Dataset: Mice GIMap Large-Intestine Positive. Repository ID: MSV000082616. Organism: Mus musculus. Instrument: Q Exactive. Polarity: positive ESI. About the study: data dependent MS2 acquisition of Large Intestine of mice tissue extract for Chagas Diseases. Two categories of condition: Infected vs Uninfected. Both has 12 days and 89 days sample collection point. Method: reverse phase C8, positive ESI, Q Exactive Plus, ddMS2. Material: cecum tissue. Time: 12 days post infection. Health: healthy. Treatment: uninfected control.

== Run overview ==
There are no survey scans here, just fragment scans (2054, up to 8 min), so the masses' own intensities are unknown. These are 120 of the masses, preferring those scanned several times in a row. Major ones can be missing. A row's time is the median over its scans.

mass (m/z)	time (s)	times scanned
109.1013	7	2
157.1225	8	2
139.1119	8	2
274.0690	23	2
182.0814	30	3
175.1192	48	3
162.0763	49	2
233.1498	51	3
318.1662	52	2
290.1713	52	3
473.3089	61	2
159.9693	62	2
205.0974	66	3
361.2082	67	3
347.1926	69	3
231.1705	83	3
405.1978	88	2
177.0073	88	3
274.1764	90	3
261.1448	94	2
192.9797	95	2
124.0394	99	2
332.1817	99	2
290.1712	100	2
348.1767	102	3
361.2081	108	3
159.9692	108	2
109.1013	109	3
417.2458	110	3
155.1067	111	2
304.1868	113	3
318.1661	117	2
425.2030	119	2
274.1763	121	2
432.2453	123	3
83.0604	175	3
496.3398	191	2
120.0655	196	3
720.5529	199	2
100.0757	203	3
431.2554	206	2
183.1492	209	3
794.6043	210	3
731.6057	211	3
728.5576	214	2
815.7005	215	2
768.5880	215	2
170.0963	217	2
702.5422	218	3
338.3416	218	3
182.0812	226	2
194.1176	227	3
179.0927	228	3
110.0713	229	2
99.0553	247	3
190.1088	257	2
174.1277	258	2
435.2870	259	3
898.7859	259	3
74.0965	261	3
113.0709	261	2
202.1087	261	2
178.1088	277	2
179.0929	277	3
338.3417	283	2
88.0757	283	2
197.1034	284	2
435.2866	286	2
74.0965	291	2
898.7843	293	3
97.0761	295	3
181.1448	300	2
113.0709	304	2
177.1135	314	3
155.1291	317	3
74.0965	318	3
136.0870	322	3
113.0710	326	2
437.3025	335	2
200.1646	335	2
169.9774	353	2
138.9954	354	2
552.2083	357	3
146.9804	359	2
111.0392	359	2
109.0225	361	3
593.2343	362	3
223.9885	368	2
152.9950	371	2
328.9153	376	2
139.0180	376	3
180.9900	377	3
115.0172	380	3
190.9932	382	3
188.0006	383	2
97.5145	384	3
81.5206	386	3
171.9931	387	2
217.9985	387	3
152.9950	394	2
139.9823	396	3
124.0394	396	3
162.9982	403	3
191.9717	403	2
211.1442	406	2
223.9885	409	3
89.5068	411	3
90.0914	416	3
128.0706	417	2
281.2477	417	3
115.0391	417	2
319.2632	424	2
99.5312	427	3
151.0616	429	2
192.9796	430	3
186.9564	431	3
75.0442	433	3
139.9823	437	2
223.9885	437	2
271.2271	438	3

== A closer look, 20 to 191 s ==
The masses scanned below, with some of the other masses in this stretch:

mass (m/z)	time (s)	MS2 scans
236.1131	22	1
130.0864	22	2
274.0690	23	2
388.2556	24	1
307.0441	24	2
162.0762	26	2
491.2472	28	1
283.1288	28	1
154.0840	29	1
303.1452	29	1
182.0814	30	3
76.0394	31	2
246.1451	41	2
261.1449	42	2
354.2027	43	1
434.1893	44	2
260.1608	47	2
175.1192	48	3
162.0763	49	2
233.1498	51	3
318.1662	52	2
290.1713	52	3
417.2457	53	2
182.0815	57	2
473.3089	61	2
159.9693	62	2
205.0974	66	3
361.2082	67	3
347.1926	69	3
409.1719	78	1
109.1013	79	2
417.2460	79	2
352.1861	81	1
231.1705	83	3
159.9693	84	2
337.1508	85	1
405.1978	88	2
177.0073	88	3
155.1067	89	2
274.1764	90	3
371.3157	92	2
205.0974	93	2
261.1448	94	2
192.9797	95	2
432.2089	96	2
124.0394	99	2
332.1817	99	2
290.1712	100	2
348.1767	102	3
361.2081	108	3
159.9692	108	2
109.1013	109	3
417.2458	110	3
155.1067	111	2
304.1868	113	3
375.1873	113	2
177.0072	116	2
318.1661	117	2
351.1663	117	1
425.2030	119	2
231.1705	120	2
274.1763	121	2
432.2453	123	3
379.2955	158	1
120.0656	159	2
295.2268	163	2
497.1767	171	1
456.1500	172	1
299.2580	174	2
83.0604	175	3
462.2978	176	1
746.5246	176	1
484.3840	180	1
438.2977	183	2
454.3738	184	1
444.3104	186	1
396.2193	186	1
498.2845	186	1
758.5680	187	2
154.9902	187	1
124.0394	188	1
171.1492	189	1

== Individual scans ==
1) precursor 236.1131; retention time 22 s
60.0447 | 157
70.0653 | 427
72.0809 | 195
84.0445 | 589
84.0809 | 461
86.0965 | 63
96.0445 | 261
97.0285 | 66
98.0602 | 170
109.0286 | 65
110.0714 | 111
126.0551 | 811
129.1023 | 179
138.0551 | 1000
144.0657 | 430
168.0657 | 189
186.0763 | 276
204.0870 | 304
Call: Tentatively Methyl 2-acetamido-2-deoxy-glucopyranoside, COC1OC(CO)C(O)C(O)C1NC(C)=O or a related isomer (C9H17NO6, [M+H]+). Likely class: Organooxygen compounds.
Possible structures for C9H17NO6 [M+H]+ (probability):
Methyl 2-acetamido-2-deoxy-glucopyranoside, COC1OC(CO)C(O)C(O)C1NC(C)=O: 0.21
COC1C(O)C(CO)OC(O)C1NC(C)=O: 0.03
other: 0.76
Peaks:
60.0447 C2H6NO+
70.0653 C4H8N+
72.0809 C4H10N+
84.0445 C4H6NO+
84.0809 C5H10N+
86.0965 C5H12N+
96.0445 C5H6NO+
97.0285 C5H5O2+
98.0602 C5H8NO+
109.0286 C6H5O2+
126.0551 C6H8NO2+
138.0551 C7H8NO2+
144.0657 C6H10NO3+
168.0657 C8H10NO3+
186.0763 C8H12NO4+
204.0870 C8H14NO5+

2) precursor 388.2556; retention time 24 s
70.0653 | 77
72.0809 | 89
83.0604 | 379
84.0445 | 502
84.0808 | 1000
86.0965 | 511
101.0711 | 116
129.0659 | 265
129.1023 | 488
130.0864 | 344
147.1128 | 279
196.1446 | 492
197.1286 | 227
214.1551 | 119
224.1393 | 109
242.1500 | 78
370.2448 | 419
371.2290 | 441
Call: C17H34N5O5+; most likely C17H33N5O5 as [M+H]+. No structure assigned. Likely class: Polypeptides.
Possible structures for C17H33N5O5 [M+H]+ (probability):
glutaminylisoleucyllysine, CCC(C)C(NC(=O)C(N)CCC(N)=O)C(=O)NC(CCCCN)C(=O)O: 0.16
glutaminylleucyllysine, CC(C)CC(NC(=O)C(N)CCC(N)=O)C(=O)NC(CCCCN)C(=O)O: 0.14
other: 0.70
Peaks:
70.0653 C4H8N+
72.0809 C4H10N+
83.0604 C4H7N2+
84.0445 C4H6NO+
84.0808 C5H10N+
86.0965 C5H12N+
101.0711 C4H9N2O+
129.0659 C5H9N2O2+
129.1023 C6H13N2O+
130.0864 C6H12NO2+
147.1128 C6H15N2O2+
196.1446 C10H18N3O+
197.1286 C10H17N2O2+
214.1551 C10H20N3O2+
224.1393 C11H18N3O2+
242.1500 C11H20N3O3+
370.2448 C17H32N5O4+
371.2290 C17H31N4O5+

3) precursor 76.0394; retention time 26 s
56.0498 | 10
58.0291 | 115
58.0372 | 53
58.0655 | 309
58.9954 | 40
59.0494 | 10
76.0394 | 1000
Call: C2H6NO2+; most likely C2H5NO2 as [M+H]+. No structure assigned.

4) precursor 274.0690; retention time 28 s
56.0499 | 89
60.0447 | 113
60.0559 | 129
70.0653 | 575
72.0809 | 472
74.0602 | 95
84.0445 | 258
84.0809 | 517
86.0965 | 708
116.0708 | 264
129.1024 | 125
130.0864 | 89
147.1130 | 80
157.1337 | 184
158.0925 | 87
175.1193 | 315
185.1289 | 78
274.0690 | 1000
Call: Elutes with scan 1, and the two masses fit one molecule, C9H17NO6, as [M+H]+ there and [M+K]+ here. Tentatively Methyl 2-acetamido-2-deoxy-glucopyranoside, COC1OC(CO)C(O)C(O)C1NC(C)=O or a related isomer (C9H17NO6, [M+K]+). This ion alone may not settle the call.
Peaks:
56.0499 C3H6N+
60.0447 C2H6NO+
70.0653 C4H8N+
72.0809 C4H10N+
74.0602 C3H8NO+
84.0445 C4H6NO+
84.0809 C5H10N+
86.0965 C5H12N+
116.0708 C5H10NO2+
130.0864 C6H12NO2+
274.0690 C9H17KNO6+ precursor

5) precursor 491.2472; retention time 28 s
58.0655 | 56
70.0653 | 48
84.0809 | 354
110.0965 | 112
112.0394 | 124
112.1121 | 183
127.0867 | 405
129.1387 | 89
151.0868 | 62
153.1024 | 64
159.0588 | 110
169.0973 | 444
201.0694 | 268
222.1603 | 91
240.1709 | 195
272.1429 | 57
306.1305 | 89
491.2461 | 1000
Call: Fragments with one fitting formula: 169.0973 C8H13N2O2+, 153.1024 C8H13N2O+, 151.0868 C8H11N2O+, 129.1387 C7H17N2+, 127.0867 C6H11N2O+, 112.1121 C7H14N+, 112.0394 C5H6NO2+, 110.0965 C7H12N+, 84.0809 C5H10N+, 70.0653 C4H8N+, 58.0655 C3H8N+. Commonly read as 84.0809 (lysine or pipecolate immonium), though other structures fit. Candidate ion formulas, none certain: C28H35N4O2S+ 0.12.

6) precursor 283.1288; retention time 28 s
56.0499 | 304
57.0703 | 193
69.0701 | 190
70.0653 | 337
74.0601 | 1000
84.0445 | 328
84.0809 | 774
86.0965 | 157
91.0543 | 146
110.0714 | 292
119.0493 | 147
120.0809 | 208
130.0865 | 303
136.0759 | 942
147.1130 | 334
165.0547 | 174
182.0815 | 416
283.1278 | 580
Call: Likely Thr-Tyr, CC(O)C(N)C(=O)NC(Cc1ccc(O)cc1)C(=O)O or a close isomer (C13H18N2O5, [M+H]+). Likely class: Carboxylic acids and derivatives.
Peaks:
56.0499 C3H6N+
57.0703 C4H9+
69.0701 C5H9+
70.0653 C4H8N+
74.0601 C3H8NO+
84.0445 C4H6NO+
84.0809 C5H10N+
86.0965 C5H12N+
91.0543 C7H7+
119.0493 C8H7O+
120.0809 C8H10N+
130.0865 C6H12NO2+
136.0759 C8H10NO+
147.1130 C6H15N2O2+
165.0547 C9H9O3+
182.0815 C9H12NO3+
283.1278 C13H19N2O5+ precursor

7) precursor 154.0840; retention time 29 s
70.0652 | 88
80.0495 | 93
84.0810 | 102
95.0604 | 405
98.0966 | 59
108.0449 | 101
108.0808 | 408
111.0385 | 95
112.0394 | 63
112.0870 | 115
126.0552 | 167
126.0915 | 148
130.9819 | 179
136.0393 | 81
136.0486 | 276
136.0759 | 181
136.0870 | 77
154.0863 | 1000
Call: C8H12NO2+; most likely C8H11NO2 as [M+H]+. No structure assigned.
Peaks:
70.0652 C4H8N+
80.0495 C5H6N+
84.0810 C5H10N+
98.0966 C6H12N+
108.0449 C6H6NO+
108.0808 C7H10N+
112.0394 C5H6NO2+
126.0552 C6H8NO2+
126.0915 C7H12NO+
136.0759 C8H10NO+
154.0863 C8H12NO2+ precursor

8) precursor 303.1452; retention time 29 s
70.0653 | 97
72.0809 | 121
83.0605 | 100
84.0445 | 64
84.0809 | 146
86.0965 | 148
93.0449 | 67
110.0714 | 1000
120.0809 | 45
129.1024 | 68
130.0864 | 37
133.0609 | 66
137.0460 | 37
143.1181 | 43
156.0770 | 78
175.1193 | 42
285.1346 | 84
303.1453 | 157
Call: Tentatively Histidinyl-Phenylalanine, NC(Cc1cnc[nH]1)C(=O)NC(Cc1ccccc1)C(=O)O or a related isomer (C15H18N4O3, [M+H]+). Likely class: Carboxylic acids and derivatives.
Possible structures for C15H18N4O3 [M+H]+ (probability):
Histidinyl-Phenylalanine, NC(Cc1cnc[nH]1)C(=O)NC(Cc1ccccc1)C(=O)O: 0.34
Phe-his, NC(Cc1ccccc1)C(=O)NC(Cc1cnc[nH]1)C(=O)O: 0.05
other: 0.61
Peaks:
70.0653 C4H8N+
72.0809 C4H10N+
83.0605 C4H7N2+
84.0445 C4H6NO+
84.0809 C5H10N+
86.0965 C5H12N+
93.0449 C5H5N2+
110.0714 C5H8N3+
120.0809 C8H10N+
129.1024 C6H13N2O+
133.0609 C4H9N2O3+
143.1181 C7H15N2O+
156.0770 C6H10N3O2+
285.1346 C15H17N4O2+
303.1453 C15H19N4O3+ precursor

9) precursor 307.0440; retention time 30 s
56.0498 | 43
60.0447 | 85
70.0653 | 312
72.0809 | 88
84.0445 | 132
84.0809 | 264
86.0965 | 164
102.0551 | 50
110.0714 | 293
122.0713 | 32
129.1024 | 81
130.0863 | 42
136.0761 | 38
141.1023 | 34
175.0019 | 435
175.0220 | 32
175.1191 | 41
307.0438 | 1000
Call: [M+K]+ of C10H12N4O5; best candidate, uncertain: Inosine, O=c1nc[nH]c2c1ncn2C1OC(CO)C(O)C1O. This ion alone may not settle the call.
Peaks:
56.0498 C3H6N+
60.0447 C2H6NO+
70.0653 C4H8N+
72.0809 C4H10N+
84.0445 C4H6NO+
84.0809 C5H10N+
102.0551 C4H8NO2+
110.0714 C5H8N3+
122.0713 C6H8N3+
136.0761 C8H10NO+
175.0019 C5H4KN4O+
307.0438 C10H12KN4O5+ precursor

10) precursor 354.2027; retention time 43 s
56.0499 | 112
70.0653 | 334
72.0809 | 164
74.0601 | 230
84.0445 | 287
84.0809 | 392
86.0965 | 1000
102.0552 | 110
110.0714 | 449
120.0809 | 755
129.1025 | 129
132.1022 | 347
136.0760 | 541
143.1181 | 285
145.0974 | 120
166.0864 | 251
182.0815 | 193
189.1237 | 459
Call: Tentative composition C17H28N3O5+.
Peaks:
56.0499 C3H6N+
70.0653 C4H8N+
72.0809 C4H10N+
74.0601 C3H8NO+
84.0445 C4H6NO+
84.0809 C5H10N+
86.0965 C5H12N+
102.0552 C4H8NO2+
110.0714 C5H8N3+
120.0809 C8H10N+
129.1025 C6H13N2O+
132.1022 C6H14NO2+
136.0760 C8H10NO+
143.1181 C7H15N2O+
145.0974 C6H13N2O2+
166.0864 C9H12NO2+
182.0815 C9H12NO3+
189.1237 C8H17N2O3+

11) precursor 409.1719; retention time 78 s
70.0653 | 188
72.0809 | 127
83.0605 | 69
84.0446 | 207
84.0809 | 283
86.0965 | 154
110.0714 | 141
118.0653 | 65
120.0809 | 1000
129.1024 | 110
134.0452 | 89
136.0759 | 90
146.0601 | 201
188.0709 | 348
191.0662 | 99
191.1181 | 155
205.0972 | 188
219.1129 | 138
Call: Tentatively Gln-Asp-Phe, NC(=O)CCC(N)C(=O)NC(CC(=O)O)C(=O)NC(Cc1ccccc1)C(=O)O or a related isomer (C18H24N4O7, [M+H]+). Likely class: Polypeptides.
Peaks:
70.0653 C4H8N+
72.0809 C4H10N+
83.0605 C4H7N2+
84.0446 C4H6NO+
84.0809 C5H10N+
86.0965 C5H12N+
110.0714 C5H8N3+
118.0653 C8H8N+
120.0809 C8H10N+
129.1024 C6H13N2O+
134.0452 C4H8NO4+
136.0759 C8H10NO+
146.0601 C9H8NO+
188.0709 C11H10NO2+
191.0662 C6H11N2O5+
191.1181 C11H15N2O+
205.0972 C11H13N2O2+
219.1129 C12H15N2O2+

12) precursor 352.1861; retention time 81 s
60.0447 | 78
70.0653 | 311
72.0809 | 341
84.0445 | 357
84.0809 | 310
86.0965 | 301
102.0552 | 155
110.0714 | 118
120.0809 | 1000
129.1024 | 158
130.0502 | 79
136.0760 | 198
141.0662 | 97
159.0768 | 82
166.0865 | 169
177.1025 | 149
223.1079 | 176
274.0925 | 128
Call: C17H26N3O5+; most likely C17H25N3O5 as [M+H]+. No structure assigned.
Peaks:
60.0447 C2H6NO+
70.0653 C4H8N+
72.0809 C4H10N+
84.0445 C4H6NO+
84.0809 C5H10N+
86.0965 C5H12N+
102.0552 C4H8NO2+
110.0714 C5H8N3+
120.0809 C8H10N+
129.1024 C6H13N2O+
130.0502 C5H8NO3+
136.0760 C8H10NO+
141.0662 C6H9N2O2+
159.0768 C6H11N2O3+
166.0865 C9H12NO2+
177.1025 C10H13N2O+
223.1079 C11H15N2O3+

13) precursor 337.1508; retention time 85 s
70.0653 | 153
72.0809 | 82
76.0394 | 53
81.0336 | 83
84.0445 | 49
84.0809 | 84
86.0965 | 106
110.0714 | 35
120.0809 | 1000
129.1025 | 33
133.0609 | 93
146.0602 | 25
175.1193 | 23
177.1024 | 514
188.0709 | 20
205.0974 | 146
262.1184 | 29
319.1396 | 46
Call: Tentatively NCC(=O)NC(Cc1ccccc1)C(=O)NCC(=O)NCC(=O)O or a related isomer (C15H20N4O5, [M+H]+). Likely class: Polypeptides.
Peaks:
70.0653 C4H8N+
72.0809 C4H10N+
76.0394 C2H6NO2+
81.0336 C5H5O+
84.0445 C4H6NO+
84.0809 C5H10N+
86.0965 C5H12N+
120.0809 C8H10N+
133.0609 C4H9N2O3+
177.1024 C10H13N2O+
205.0974 C11H13N2O2+
319.1396 C15H19N4O4+

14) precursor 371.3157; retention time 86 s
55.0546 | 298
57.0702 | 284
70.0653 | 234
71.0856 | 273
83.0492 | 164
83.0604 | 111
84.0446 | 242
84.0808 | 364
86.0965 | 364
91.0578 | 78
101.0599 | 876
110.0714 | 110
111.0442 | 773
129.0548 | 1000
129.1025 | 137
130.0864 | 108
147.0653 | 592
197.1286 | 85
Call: Fragments with one fitting formula: 147.0653 C6H11O4+, 130.0864 C6H12NO2+, 129.1025 C6H13N2O+, 129.0548 C6H9O3+, 111.0442 C6H7O2+, 110.0714 C5H8N3+, 101.0599 C5H9O2+, 86.0965 C5H12N+, 84.0808 C5H10N+, 84.0446 C4H6NO+, 83.0604 C4H7N2+, 83.0492 C5H7O+, 71.0856 C5H11+, 70.0653 C4H8N+, 57.0702 C4H9+, 55.0546 C4H7+. Commonly read as 86.0965 (leucine or isoleucine immonium), 84.0808 (lysine or pipecolate immonium), 84.0446 (glutamate or glutamine fragment), though other structures fit.

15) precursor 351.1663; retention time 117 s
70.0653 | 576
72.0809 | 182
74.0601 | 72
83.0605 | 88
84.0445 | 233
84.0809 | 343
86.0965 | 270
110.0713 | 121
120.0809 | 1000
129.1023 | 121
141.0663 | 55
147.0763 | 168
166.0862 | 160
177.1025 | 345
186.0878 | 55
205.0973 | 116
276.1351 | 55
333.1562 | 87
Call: Tentative composition C16H23N4O5+.
Peaks:
70.0653 C4H8N+
72.0809 C4H10N+
74.0601 C3H8NO+
83.0605 C4H7N2+
84.0445 C4H6NO+
84.0809 C5H10N+
86.0965 C5H12N+
110.0713 C5H8N3+
120.0809 C8H10N+
129.1023 C6H13N2O+
141.0663 C6H9N2O2+
147.0763 C5H11N2O3+
166.0862 C9H12NO2+
177.1025 C10H13N2O+
186.0878 C7H12N3O3+
205.0973 C11H13N2O2+
276.1351 C14H18N3O3+
333.1562 C16H21N4O4+

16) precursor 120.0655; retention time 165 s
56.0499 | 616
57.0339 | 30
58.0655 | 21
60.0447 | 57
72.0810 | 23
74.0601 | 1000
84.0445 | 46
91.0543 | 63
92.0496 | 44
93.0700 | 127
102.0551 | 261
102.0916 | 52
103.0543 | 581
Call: [M+H]+ of C4H9NO3; best candidate, uncertain: threonine, CC(O)C(N)C(=O)O. Likely class: Carboxylic acids and derivatives.
Possible structures for C4H9NO3 [M+H]+ (probability):
threonine, CC(O)C(N)C(=O)O: 0.62
Homoserine, NC(CCO)C(=O)O: 0.05
other: 0.33
Peaks:
56.0499 C3H6N+
60.0447 C2H6NO+
74.0601 C3H8NO+
84.0445 C4H6NO+
102.0551 C4H8NO2+

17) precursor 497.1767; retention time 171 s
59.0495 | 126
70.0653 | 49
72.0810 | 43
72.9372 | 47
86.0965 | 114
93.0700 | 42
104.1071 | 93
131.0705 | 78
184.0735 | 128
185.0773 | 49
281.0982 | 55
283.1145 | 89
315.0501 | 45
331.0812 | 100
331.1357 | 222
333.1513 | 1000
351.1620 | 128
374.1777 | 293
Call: Fragments with one fitting formula: 131.0705 C6H11O3+, 104.1071 C5H14NO+, 86.0965 C5H12N+, 59.0495 C3H7O+.

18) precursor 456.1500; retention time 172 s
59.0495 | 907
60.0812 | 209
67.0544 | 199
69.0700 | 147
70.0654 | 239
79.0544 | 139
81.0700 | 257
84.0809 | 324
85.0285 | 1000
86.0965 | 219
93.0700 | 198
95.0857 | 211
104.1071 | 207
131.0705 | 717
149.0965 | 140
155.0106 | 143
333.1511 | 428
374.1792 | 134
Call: Fragments with one fitting formula: 149.0965 C10H13O+, 131.0705 C6H11O3+, 104.1071 C5H14NO+, 95.0857 C7H11+, 93.0700 C7H9+, 86.0965 C5H12N+, 85.0285 C4H5O2+, 84.0809 C5H10N+, 81.0700 C6H9+, 79.0544 C6H7+, 70.0654 C4H8N+, 69.0700 C5H9+, 67.0544 C5H7+, 60.0812 C3H10N+, 59.0495 C3H7O+. Commonly read as 104.1071 (choline), 86.0965 (leucine or isoleucine immonium), 85.0285 (the acylcarnitine marker), though other structures fit.

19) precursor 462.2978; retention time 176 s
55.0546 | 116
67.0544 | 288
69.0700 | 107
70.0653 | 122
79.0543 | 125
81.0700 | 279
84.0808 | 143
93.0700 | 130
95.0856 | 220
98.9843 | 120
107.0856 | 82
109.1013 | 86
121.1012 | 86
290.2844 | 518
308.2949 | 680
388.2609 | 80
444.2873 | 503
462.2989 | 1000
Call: Likely the lipid LPE O-18:3 (C23H44NO6P, [M+H]+).
Peaks:
55.0546 C4H7+
67.0544 C5H7+
69.0700 C5H9+
70.0653 C4H8N+
79.0543 C6H7+
81.0700 C6H9+
84.0808 C5H10N+
93.0700 C7H9+
95.0856 C7H11+
98.9843 H4O4P+
107.0856 C8H11+
109.1013 C8H13+
121.1012 C9H13+
290.2844 C20H36N+
308.2949 C20H38NO+
388.2609 C20H39NO4P+
444.2873 C23H43NO5P+
462.2989 C23H45NO6P+ precursor

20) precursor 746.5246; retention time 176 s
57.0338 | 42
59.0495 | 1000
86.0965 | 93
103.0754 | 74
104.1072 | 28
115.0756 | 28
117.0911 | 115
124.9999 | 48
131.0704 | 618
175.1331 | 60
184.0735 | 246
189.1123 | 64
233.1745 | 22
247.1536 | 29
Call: C36H76NO14+; most likely C36H72O14 as [M+NH4]+. No structure assigned. Likely class: Organooxygen compounds.
Possible structures for C36H72O14 [M+NH4]+ (probability):
CC(O)COC(C)COC(C)COC(C)COC(C)COC(C)COC(C)COC(C)COC(C)COC(C)COC(C)COCCC(=O)O: 0.07
CC(O)COC(C)COC(C)COC(C)COC(C)COC(C)COC(C)COC(C)COC(C)COC(C)COC(C)COC(C)C(=O)O (in silico): 0.05
other: 0.88
Peaks:
57.0338 C3H5O+
59.0495 C3H7O+
103.0754 C5H11O2+
117.0911 C6H13O2+
131.0704 C6H11O3+
175.1331 C9H19O3+
189.1123 C9H17O4+

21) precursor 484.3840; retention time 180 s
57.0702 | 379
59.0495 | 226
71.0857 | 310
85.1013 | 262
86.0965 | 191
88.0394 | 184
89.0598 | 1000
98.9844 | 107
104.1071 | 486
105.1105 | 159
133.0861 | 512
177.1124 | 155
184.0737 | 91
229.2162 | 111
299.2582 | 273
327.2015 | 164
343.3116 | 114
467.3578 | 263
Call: Tentative composition C24H54NO8+. This scan alone may not settle the call.
Peaks:
57.0702 C4H9+
59.0495 C3H7O+
71.0857 C5H11+
85.1013 C6H13+
89.0598 C4H9O2+
133.0861 C6H13O3+
177.1124 C8H17O4+
229.2162 C14H29O2+
327.2015 C14H31O8+
467.3578 C24H51O8+

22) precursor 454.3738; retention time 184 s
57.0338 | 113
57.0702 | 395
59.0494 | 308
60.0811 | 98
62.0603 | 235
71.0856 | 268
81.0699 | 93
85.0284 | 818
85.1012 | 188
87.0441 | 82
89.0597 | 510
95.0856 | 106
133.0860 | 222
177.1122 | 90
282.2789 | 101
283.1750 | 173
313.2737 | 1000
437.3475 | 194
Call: Tentative composition C23H52NO7+.
Peaks:
57.0338 C3H5O+
57.0702 C4H9+
59.0494 C3H7O+
71.0856 C5H11+
81.0699 C6H9+
85.0284 C4H5O2+
85.1012 C6H13+
87.0441 C4H7O2+
89.0597 C4H9O2+
95.0856 C7H11+
133.0860 C6H13O3+
177.1122 C8H17O4+
283.1750 C12H27O7+
437.3475 C23H49O7+

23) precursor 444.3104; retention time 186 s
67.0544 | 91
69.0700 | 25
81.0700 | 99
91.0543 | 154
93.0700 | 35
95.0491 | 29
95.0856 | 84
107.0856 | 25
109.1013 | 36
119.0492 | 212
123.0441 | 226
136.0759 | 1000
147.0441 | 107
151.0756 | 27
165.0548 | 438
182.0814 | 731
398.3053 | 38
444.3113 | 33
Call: A weak lead: FA 18:2 amide of tyrosine, C27H41NO4, [M+H]+.
Peaks:
67.0544 C5H7+
81.0700 C6H9+
91.0543 C7H7+
95.0856 C7H11+
119.0492 C8H7O+
123.0441 C7H7O2+
136.0759 C8H10NO+
147.0441 C9H7O2+
165.0548 C9H9O3+
182.0814 C9H12NO3+
444.3113 C27H42NO4+ precursor

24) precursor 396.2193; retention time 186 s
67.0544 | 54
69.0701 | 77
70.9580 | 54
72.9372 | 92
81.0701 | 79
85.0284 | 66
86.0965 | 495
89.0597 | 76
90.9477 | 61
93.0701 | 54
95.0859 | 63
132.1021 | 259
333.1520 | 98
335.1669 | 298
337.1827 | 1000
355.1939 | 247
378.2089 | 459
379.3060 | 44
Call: Neutral losses: H2O to 378.2089. Candidate ion formulas, none certain: C21H34NO4S+ 0.83. Assuming C21H34NO4S+: peaks explained: 378.2089 C21H32NO3S+, 355.1939 C19H31O4S+, 337.1827 C19H29O3S+, 335.1669 C19H27O3S+, 333.1520 C19H25O3S+, 132.1021 C6H14NO2+, 95.0859 C7H11+, 93.0701 C7H9+, 86.0965 C5H12N+, 85.0284 C4H5O2+, 81.0701 C6H9+, 69.0701 C5H9+, 67.0544 C5H7+.

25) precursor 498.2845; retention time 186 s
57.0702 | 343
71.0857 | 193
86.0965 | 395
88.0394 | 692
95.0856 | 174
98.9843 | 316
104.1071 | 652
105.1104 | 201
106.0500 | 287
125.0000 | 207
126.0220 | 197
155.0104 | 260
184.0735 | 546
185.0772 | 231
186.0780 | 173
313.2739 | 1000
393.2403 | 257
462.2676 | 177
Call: A weak lead: LPS 16:0, C22H44NO9P, [M+H]+.
Peaks:
57.0702 C4H9+
71.0857 C5H11+
86.0965 C5H12N+
88.0394 C3H6NO2+
95.0856 C7H11+
98.9843 H4O4P+
104.1071 C5H14NO+
106.0500 C3H8NO3+
125.0000 C2H6O4P+
155.0104 C3H8O5P+
184.0735 C5H15NO4P+
313.2739 C19H37O3+
393.2403 C19H38O6P+

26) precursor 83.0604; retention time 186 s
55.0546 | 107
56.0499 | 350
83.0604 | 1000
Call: C4H7N2+; most likely C4H6N2 as [M+H]+. No structure assigned. This scan alone may not settle the call.
Possible structures for C4H6N2 [M+H]+ (probability):
Fomepizole, Cc1cn[nH]c1: 0.28
4-methylimidazole, Cc1cnc[nH]1: 0.07
1-Methylimidazole, Cn1ccnc1: 0.06
other: 0.59
Peaks:
56.0499 C3H6N+
83.0604 C4H7N2+ precursor

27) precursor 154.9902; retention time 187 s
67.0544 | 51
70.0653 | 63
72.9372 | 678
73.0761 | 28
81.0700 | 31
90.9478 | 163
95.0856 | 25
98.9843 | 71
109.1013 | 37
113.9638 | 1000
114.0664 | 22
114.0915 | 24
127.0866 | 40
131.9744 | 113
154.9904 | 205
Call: Reads as inorganic or metal-containing ion.

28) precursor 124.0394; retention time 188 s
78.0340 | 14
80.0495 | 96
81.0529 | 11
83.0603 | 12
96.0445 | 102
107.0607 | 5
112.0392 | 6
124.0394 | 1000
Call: Likely nicotinic acid, O=C(O)c1cccnc1 or a close isomer (C6H5NO2, [M+H]+). Likely class: Pyridines and derivatives.
Possible structures for C6H5NO2 [M+H]+ (probability):
nicotinic acid, O=C(O)c1cccnc1: 0.37
Isonicotinic acid, O=C(O)c1ccncc1: 0.07
1,4-dihydrofuro[3,4-b]pyrrol-6-one, O=C1OCc2cc[nH]c21: 0.03
other: 0.53
Peaks:
78.0340 C5H4N+
80.0495 C5H6N+
96.0445 C5H6NO+
124.0394 C6H6NO2+ precursor

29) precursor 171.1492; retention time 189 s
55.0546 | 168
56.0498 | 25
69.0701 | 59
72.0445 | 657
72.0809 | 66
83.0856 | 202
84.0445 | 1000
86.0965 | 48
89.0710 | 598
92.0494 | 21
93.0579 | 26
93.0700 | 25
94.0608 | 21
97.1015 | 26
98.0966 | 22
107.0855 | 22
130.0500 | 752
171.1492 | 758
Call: C9H19N2O+; most likely C9H18N2O as [M+H]+. No structure assigned.
Peaks:
55.0546 C4H7+
69.0701 C5H9+
72.0445 C3H6NO+
72.0809 C4H10N+
83.0856 C6H11+
84.0445 C4H6NO+
86.0965 C5H12N+
89.0710 C3H9N2O+
171.1492 C9H19N2O+ precursor

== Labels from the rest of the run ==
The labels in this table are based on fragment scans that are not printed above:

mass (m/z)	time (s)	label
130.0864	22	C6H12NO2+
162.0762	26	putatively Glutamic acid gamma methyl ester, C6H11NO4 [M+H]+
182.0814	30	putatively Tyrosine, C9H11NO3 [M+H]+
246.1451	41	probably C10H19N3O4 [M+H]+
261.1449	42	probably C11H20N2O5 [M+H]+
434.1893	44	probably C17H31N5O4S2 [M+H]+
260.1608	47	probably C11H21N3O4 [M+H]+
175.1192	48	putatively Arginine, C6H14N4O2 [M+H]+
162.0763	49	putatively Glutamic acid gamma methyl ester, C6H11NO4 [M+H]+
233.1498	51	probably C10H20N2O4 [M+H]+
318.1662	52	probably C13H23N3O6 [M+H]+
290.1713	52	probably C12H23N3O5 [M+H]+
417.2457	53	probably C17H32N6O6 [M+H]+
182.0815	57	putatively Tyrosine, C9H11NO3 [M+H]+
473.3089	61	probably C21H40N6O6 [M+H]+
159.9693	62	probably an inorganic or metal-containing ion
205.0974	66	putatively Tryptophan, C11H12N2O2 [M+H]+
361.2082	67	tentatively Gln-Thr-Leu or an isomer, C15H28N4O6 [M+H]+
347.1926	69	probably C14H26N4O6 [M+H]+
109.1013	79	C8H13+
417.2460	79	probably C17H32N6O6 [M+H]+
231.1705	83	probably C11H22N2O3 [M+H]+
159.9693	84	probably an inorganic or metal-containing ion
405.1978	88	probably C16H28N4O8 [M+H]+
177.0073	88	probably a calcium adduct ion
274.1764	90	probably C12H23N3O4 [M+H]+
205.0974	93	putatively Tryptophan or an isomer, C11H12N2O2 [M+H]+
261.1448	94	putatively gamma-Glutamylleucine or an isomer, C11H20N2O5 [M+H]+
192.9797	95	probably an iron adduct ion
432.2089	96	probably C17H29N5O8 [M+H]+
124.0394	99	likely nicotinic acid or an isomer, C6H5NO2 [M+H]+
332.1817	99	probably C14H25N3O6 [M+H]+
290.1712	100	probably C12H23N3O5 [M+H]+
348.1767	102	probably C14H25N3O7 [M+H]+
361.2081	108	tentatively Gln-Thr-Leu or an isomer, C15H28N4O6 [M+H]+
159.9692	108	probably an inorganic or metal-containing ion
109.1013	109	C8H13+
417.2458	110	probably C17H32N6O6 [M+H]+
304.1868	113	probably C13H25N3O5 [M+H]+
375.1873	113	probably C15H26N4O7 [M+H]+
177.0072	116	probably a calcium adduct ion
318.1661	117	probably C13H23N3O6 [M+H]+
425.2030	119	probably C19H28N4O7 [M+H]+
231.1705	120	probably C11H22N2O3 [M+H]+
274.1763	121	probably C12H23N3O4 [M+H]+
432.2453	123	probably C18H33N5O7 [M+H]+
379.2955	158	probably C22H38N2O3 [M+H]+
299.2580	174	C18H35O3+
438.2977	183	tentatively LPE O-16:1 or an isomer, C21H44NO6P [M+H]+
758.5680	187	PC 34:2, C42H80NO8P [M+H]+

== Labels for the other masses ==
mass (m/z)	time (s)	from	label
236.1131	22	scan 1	tentatively Methyl 2-acetamido-2-deoxy-glucopyranoside or an isomer, C9H17NO6 [M+H]+
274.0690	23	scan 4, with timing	probably [M+K]+ of the molecule that gives 236.1131 (tentatively Methyl 2-acetamido-2-deoxy-glucopyranoside or an isomer)
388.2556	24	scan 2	probably C17H33N5O5 [M+H]+
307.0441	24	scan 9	tentatively Inosine, C10H12N4O5 [M+K]+
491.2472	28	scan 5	unknown
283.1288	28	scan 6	likely Thr-Tyr or an isomer, C13H18N2O5 [M+H]+
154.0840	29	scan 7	probably C8H11NO2 [M+H]+
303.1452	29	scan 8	tentatively Histidinyl-Phenylalanine or an isomer, C15H18N4O3 [M+H]+
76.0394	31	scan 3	probably C2H5NO2 [M+H]+
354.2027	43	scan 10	tentatively C17H28N3O5+
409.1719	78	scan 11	tentatively Gln-Asp-Phe or an isomer, C18H24N4O7 [M+H]+
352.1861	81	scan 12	probably C17H25N3O5 [M+H]+
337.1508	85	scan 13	tentatively NCC(=O)NC(Cc1ccccc1)C(=O)NCC(=O)NCC(=O)O or an isomer, C15H20N4O5 [M+H]+
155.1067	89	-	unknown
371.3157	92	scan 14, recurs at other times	unknown (perhaps background, or a peak's tail)
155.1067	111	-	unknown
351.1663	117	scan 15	tentatively C16H23N4O5+
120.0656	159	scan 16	tentatively threonine, C4H9NO3 [M+H]+
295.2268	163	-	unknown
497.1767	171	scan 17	unknown
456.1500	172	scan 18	unknown
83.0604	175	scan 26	probably C4H6N2 [M+H]+
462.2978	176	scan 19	likely LPE O-18:3, C23H44NO6P [M+H]+
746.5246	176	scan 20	probably C36H72O14 [M+NH4]+
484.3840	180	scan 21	tentatively C24H54NO8+
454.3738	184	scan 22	tentatively C23H52NO7+
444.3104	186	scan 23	tentatively FA 18:2 amide of tyrosine, C27H41NO4 [M+H]+
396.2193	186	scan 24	unknown
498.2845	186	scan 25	tentatively LPS 16:0, C22H44NO9P [M+H]+
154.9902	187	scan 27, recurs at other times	probably an inorganic or metal-containing ion (perhaps background, or a peak's tail)
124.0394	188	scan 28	likely nicotinic acid or an isomer, C6H5NO2 [M+H]+
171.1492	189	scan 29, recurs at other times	probably C9H18N2O [M+H]+ (perhaps background, or a peak's tail)

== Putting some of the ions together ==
- At 22 s, 2 masses probably come from one molecule, tentatively Methyl 2-acetamido-2-deoxy-glucopyranoside or an isomer (C9H17NO6): 236.1131 [M+H]+ and 274.0690 [M+K]+.